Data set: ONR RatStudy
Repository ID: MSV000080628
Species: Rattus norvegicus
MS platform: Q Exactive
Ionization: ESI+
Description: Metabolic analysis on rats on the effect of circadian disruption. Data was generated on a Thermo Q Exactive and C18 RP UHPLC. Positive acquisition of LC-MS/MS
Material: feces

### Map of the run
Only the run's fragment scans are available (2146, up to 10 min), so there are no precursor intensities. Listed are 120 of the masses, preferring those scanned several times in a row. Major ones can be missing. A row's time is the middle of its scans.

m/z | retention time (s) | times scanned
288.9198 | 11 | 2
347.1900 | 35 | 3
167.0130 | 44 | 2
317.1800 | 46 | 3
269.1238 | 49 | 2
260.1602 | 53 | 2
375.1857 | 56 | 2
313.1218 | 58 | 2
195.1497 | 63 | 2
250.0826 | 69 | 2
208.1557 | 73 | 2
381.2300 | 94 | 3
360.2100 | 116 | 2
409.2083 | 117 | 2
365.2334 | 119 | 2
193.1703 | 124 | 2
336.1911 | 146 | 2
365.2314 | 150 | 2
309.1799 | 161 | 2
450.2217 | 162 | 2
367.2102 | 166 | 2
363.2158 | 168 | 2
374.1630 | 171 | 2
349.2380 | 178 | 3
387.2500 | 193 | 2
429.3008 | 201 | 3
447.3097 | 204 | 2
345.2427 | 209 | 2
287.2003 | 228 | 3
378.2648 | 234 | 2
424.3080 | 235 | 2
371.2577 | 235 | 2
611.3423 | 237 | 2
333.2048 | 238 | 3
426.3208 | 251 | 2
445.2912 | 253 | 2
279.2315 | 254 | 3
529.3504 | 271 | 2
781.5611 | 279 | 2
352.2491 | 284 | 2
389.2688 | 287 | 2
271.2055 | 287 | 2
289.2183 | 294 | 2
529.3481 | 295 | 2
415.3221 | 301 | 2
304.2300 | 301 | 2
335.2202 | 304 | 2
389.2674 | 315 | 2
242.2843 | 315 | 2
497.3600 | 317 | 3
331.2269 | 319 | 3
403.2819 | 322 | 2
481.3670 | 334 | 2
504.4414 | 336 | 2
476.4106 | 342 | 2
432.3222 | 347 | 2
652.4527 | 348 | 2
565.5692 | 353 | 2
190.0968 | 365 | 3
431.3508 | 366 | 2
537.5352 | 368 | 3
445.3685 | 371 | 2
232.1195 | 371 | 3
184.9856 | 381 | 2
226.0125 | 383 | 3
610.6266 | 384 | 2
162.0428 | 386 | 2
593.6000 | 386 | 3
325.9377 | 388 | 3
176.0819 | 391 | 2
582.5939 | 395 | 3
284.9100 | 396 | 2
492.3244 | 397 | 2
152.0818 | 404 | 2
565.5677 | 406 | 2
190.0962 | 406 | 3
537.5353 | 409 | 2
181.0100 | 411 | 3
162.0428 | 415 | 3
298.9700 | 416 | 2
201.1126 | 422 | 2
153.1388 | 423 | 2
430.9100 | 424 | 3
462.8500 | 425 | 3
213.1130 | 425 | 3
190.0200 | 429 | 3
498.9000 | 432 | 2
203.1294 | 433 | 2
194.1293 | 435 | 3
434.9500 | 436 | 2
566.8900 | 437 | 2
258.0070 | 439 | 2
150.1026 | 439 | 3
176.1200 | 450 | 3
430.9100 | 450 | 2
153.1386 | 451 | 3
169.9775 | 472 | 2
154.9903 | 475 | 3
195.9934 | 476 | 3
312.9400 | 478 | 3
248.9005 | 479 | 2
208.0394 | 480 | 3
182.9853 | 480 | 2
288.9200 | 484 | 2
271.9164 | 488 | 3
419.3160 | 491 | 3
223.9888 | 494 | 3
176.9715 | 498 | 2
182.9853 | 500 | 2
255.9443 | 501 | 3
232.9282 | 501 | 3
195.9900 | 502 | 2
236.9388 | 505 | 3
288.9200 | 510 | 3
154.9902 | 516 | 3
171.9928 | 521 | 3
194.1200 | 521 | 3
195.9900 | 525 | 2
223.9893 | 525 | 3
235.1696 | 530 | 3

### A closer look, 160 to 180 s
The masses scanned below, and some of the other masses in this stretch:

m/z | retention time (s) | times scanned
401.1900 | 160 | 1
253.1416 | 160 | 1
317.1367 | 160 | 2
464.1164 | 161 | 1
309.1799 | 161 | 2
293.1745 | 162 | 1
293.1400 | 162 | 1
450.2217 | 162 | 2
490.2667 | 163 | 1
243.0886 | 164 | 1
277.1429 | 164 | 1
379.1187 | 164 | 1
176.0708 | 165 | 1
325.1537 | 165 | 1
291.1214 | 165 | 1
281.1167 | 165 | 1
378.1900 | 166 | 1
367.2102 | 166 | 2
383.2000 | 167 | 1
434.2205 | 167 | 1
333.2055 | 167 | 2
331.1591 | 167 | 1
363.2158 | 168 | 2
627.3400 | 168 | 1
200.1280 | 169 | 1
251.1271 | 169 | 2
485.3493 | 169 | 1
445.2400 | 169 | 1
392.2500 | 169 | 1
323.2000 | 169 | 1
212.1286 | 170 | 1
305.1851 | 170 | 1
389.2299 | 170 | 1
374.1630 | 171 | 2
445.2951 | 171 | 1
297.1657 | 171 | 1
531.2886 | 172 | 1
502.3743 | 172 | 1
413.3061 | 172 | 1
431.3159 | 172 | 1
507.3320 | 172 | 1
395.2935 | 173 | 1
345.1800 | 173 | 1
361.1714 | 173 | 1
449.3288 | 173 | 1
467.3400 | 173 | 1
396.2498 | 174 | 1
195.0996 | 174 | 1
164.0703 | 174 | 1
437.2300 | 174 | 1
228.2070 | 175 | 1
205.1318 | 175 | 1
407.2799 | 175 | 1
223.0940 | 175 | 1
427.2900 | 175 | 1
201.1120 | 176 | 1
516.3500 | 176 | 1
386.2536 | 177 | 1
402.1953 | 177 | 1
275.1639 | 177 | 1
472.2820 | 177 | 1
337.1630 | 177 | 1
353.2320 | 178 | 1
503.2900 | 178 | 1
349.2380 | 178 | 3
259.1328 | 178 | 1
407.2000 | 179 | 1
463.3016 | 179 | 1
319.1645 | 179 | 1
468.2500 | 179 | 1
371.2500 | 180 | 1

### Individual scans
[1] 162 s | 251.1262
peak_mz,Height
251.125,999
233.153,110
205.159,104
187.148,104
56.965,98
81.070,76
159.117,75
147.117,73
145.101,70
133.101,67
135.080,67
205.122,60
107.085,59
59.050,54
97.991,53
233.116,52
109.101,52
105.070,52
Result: Mass differences fit H2O to 233.116, CH2O2 to 205.122. Small ions: 159.117 C12H15+, 147.117 C11H15+, 145.101 C11H13+, 133.101 C10H13+, 81.070 C6H9+.

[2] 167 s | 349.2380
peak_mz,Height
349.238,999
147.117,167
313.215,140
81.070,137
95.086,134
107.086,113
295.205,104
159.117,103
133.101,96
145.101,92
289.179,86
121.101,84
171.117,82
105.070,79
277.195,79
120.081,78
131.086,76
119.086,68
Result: Mass differences fit 3 H2O to 295.205. Small ions: 159.117 C12H15+, 147.117 C11H15+, 107.086 C8H11+, 95.086 C7H11+, 81.070 C6H9+.

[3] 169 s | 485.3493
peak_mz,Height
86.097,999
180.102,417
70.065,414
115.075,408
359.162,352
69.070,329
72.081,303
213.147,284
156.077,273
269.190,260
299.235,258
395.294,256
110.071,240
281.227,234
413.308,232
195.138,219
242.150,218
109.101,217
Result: Small ions: 109.101 C8H13+, 86.097 C5H12N+, 72.081 C4H10N+, 70.065 C4H8N+, 69.070 C5H9+.

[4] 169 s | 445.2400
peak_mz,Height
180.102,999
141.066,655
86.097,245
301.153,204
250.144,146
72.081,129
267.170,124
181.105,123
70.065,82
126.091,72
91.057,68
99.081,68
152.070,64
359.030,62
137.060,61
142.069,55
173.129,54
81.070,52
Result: Small ions: 141.066 C6H9N2O2+, 86.097 C5H12N+, 81.070 C6H9+, 72.081 C4H10N+, 70.065 C4H8N+.

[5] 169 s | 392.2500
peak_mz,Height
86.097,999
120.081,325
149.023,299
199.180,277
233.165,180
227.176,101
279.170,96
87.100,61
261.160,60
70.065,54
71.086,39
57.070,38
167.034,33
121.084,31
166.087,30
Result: Small ions: 120.081 C8H10N+, 86.097 C5H12N+, 70.065 C4H8N+.

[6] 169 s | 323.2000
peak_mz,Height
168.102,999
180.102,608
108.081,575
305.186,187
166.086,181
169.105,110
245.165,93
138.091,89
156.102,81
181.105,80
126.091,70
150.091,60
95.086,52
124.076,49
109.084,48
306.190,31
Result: Small ions: 108.081 C7H10N+, 95.086 C7H11+.

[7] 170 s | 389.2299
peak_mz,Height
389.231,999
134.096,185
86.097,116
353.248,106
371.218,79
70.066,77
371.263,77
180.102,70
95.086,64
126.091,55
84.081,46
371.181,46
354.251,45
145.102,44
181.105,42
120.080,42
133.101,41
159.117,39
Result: Small ions: 134.096 C9H12N+, 95.086 C7H11+, 86.097 C5H12N+, 84.081 C5H10N+, 70.066 C4H8N+.

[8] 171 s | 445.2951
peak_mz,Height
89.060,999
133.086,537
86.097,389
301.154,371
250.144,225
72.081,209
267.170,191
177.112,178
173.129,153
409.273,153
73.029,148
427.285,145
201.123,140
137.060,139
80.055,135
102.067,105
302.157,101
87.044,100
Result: Mass differences fit H2O to 427.285, 2 H2O to 409.273. Small ions: 89.060 C4H9O2+, 87.044 C4H7O2+, 86.097 C5H12N+, 73.029 C3H5O2+, 72.081 C4H10N+.

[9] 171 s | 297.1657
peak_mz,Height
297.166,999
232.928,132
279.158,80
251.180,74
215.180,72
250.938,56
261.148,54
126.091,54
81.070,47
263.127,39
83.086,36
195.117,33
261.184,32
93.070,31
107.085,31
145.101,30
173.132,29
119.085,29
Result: Small ions: 145.101 C11H13+, 107.085 C8H11+, 93.070 C7H9+, 83.086 C6H11+, 81.070 C6H9+.

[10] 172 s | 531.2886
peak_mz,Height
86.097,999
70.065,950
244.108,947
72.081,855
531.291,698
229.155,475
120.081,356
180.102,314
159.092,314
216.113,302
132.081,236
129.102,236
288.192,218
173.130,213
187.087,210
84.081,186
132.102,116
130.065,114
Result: Small ions: 159.092 C10H11N2+, 120.081 C8H10N+, 86.097 C5H12N+, 72.081 C4H10N+, 70.065 C4H8N+.

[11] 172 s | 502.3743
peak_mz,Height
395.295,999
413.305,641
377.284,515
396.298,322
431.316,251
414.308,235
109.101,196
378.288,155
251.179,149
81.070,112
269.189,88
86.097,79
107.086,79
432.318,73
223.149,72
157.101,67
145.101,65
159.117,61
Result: C27H52NO7+; most likely C27H48O7 as [M+NH4]+. No structure assigned.

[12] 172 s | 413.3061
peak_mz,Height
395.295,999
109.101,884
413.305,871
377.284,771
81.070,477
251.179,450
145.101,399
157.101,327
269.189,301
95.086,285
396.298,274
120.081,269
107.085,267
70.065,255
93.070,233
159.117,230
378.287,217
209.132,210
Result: Mass differences fit H2O to 395.295, 2 H2O to 377.284. Small ions: 157.101 C12H13+, 145.101 C11H13+, 109.101 C8H13+, 95.086 C7H11+, 81.070 C6H9+.

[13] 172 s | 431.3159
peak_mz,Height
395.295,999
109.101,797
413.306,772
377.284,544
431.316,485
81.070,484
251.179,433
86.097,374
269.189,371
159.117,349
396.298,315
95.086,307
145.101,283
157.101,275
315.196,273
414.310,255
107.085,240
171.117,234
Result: Mass differences fit H2O to 413.306, 2 H2O to 395.295, 3 H2O to 377.284. Small ions: 159.117 C12H15+, 109.101 C8H13+, 95.086 C7H11+, 86.097 C5H12N+, 81.070 C6H9+.

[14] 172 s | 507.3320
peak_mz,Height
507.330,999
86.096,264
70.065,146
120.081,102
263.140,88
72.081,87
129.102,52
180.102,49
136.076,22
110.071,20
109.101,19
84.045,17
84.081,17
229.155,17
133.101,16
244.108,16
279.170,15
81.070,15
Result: Appears at about the same time as scan 11, and the two masses fit one molecule, C27H48O7, as [M+NH4]+ there and [M+Na]+ here. From this scan alone: Small ions: 120.081 C8H10N+, 109.101 C8H13+, 86.096 C5H12N+, 72.081 C4H10N+, 70.065 C4H8N+.

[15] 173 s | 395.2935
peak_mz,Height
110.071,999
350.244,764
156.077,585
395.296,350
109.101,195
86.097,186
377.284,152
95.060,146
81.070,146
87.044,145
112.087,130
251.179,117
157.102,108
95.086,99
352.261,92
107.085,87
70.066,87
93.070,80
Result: Mass differences fit H2O to 377.284. Small ions: 109.101 C8H13+, 95.060 C5H7N2+, 87.044 C4H7O2+, 86.097 C5H12N+, 81.070 C6H9+.

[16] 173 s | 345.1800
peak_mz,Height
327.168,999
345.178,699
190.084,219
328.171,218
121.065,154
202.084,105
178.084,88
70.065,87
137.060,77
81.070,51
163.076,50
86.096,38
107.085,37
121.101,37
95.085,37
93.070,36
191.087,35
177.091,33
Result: Small ions: 81.070 C6H9+, 70.065 C4H8N+.

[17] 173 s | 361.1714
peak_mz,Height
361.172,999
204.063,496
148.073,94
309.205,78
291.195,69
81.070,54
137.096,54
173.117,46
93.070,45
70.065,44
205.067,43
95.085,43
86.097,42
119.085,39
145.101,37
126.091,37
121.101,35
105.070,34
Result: Small ions: 95.085 C7H11+, 93.070 C7H9+, 86.097 C5H12N+, 81.070 C6H9+, 70.065 C4H8N+.

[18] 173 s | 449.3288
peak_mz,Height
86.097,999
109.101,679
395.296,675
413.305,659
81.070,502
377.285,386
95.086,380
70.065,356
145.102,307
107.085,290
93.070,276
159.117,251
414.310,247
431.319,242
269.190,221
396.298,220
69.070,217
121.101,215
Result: Appears at about the same time as scan 11, and the two masses fit one molecule, C27H48O7, as [M+NH4]+ there and [M+H-2H2O]+ here. From this scan alone: Mass differences fit H2O to 431.319, 3 H2O to 395.296. Small ions: 109.101 C8H13+, 95.086 C7H11+, 86.097 C5H12N+, 81.070 C6H9+, 70.065 C4H8N+.

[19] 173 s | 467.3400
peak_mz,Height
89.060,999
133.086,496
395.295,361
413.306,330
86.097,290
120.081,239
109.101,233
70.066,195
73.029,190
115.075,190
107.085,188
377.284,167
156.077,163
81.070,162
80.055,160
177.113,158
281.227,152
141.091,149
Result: Small ions: 120.081 C8H10N+, 109.101 C8H13+, 89.060 C4H9O2+, 86.097 C5H12N+, 70.066 C4H8N+.

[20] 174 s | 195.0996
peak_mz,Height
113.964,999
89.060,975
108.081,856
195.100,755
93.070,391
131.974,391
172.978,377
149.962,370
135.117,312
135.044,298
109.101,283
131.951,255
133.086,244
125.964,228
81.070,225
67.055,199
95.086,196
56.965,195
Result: Ion formula probably C9H16NaO3+. This spectrum alone may not be enough to confirm it.

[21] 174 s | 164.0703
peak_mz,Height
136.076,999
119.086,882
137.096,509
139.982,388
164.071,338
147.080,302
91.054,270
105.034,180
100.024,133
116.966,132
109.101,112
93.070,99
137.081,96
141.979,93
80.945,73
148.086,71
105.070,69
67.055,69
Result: Mass differences fit CO to 136.076. Composition C9H10NO2+; not identified further. Some main peaks are unassigned, so the spectrum may be mixed.

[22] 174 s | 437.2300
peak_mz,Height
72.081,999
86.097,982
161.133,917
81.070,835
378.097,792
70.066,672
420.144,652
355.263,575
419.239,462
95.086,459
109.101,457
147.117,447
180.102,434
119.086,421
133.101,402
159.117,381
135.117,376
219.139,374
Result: Small ions: 161.133 C12H17+, 86.097 C5H12N+, 81.070 C6H9+, 72.081 C4H10N+, 70.066 C4H8N+.

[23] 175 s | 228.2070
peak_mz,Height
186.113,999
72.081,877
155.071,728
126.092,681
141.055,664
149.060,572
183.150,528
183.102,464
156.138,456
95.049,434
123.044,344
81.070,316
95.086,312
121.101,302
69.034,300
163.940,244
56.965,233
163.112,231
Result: Mass differences fit C2H7N to 183.150. Ion formula probably C12H26N3O+. A better scan would help confirm this.

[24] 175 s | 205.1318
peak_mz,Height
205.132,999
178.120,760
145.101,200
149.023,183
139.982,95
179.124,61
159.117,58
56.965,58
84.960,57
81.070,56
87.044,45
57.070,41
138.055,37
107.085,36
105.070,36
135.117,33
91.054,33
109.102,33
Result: Mass differences fit HCN to 178.120. Assigned product ions: 178.120 C9H17NNaO+, 107.085 C8H11+, 81.070 C6H9+, 57.070 C4H9+. Ion formula probably C10H18N2NaO+.

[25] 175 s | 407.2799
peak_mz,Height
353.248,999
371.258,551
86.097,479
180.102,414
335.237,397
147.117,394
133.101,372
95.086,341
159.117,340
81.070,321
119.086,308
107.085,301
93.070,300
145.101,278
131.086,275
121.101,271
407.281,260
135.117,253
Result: Mass differences fit 2 H2O to 371.258, 3 H2O to 353.248. Small ions: 159.117 C12H15+, 147.117 C11H15+, 133.101 C10H13+, 95.086 C7H11+, 86.097 C5H12N+.

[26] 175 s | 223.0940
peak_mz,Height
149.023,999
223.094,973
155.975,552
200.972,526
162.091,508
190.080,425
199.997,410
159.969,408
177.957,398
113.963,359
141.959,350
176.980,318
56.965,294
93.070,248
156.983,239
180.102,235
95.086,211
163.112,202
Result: Composition C10H16NaO4+; not identified further. This ion alone may not settle the call. Some main peaks are unassigned, so the spectrum may be mixed.

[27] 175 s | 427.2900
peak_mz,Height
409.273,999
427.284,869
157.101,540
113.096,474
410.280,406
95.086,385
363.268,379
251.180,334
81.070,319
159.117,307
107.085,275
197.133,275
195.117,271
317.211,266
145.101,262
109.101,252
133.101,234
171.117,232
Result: Small ions: 159.117 C12H15+, 157.101 C12H13+, 107.085 C8H11+, 95.086 C7H11+, 81.070 C6H9+.

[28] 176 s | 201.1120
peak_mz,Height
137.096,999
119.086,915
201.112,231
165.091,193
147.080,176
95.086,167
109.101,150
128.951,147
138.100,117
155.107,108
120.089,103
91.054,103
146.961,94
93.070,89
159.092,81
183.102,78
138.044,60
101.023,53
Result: Mass differences fit 2 H2O to 165.091, CH2O2 to 155.107, 3 H2O to 147.080, CH2O2 + H2O to 137.096. C10H17O4+; most likely C10H16O4 as [M+H]+. No structure assigned.

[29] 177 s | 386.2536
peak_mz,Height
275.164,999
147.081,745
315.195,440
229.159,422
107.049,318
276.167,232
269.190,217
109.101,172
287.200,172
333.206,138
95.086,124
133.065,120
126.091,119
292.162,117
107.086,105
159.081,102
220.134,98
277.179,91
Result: C20H36NO6+; most likely C20H32O6 as [M+NH4]+. No structure assigned. A better scan would help confirm this.

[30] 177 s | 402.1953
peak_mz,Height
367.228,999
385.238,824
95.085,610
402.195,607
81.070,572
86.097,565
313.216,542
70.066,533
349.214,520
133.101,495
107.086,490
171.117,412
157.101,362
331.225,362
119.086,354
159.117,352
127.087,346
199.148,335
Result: Small ions: 133.101 C10H13+, 95.085 C7H11+, 86.097 C5H12N+, 81.070 C6H9+, 70.066 C4H8N+.

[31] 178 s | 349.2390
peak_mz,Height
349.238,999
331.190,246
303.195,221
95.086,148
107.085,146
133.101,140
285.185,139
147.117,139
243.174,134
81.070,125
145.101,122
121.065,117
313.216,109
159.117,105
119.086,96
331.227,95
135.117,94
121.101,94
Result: Composition C21H33O4+; not identified further.

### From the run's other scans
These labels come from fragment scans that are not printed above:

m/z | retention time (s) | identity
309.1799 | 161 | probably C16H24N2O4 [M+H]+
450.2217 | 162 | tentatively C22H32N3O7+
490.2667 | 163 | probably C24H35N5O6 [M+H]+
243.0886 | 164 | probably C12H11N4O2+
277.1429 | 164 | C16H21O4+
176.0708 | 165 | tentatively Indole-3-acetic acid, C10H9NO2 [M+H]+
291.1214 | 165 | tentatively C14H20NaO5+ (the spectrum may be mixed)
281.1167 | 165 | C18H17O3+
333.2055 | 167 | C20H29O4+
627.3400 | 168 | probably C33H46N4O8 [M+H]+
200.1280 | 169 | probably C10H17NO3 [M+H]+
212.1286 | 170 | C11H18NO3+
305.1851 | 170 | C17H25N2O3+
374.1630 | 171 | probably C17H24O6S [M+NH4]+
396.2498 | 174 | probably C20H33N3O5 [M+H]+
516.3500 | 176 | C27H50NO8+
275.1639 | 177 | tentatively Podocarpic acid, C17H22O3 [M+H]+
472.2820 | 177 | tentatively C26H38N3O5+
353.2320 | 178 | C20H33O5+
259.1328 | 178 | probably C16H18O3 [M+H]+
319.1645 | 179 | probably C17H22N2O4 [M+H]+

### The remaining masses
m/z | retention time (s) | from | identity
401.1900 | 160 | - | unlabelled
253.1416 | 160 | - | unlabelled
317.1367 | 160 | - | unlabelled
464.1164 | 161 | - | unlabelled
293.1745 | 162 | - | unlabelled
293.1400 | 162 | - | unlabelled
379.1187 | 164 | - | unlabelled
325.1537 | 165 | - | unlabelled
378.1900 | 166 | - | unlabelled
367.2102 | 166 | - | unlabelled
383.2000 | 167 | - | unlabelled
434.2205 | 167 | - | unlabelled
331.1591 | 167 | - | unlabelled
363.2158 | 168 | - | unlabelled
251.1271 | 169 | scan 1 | unlabelled
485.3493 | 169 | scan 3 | unlabelled
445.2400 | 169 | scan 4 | unlabelled
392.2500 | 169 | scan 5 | unlabelled
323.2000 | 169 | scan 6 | unlabelled
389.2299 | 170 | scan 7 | unlabelled
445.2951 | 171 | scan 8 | unlabelled
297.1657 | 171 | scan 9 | unlabelled
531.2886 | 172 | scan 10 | unlabelled
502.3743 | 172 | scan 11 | probably C27H48O7 [M+NH4]+
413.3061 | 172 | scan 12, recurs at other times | unlabelled (perhaps background, or a peak's tail)
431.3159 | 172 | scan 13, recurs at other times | unlabelled (perhaps background, or a peak's tail)
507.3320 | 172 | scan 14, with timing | probably [M+Na]+ of the molecule that gives 502.3743 (C27H48O7)
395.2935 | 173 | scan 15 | unlabelled
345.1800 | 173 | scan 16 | unlabelled
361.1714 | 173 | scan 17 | unlabelled
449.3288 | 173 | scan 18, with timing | probably [M+H-2H2O]+ of the molecule that gives 502.3743 (C27H48O7)
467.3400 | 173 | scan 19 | unlabelled
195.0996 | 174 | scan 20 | tentatively C9H16NaO3+
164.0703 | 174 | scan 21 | probably C9H10NO2+ (the spectrum may be mixed)
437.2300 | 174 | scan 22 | unlabelled
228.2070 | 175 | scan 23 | tentatively C12H26N3O+
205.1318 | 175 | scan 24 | tentatively C10H18N2NaO+
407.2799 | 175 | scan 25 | unlabelled
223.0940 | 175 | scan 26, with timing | probably [M+Na]+ of the molecule that gives 201.1120 (C10H16O4)
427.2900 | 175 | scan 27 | unlabelled
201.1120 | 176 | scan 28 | probably C10H16O4 [M+H]+
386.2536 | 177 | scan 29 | probably C20H32O6 [M+NH4]+
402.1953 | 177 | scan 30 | unlabelled
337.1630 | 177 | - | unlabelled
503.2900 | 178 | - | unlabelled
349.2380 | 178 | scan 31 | C21H33O4+
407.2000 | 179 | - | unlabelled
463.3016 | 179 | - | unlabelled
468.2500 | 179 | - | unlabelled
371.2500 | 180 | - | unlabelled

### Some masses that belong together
- At 172 s, 3 masses probably come from one molecule, C27H48O7: 502.3743 [M+NH4]+, 507.3320 [M+Na]+ and 449.3288 [M+H-2H2O]+.
- At 176 s, 2 masses probably come from one molecule, C10H16O4: 201.1120 [M+H]+ and 223.0940 [M+Na]+.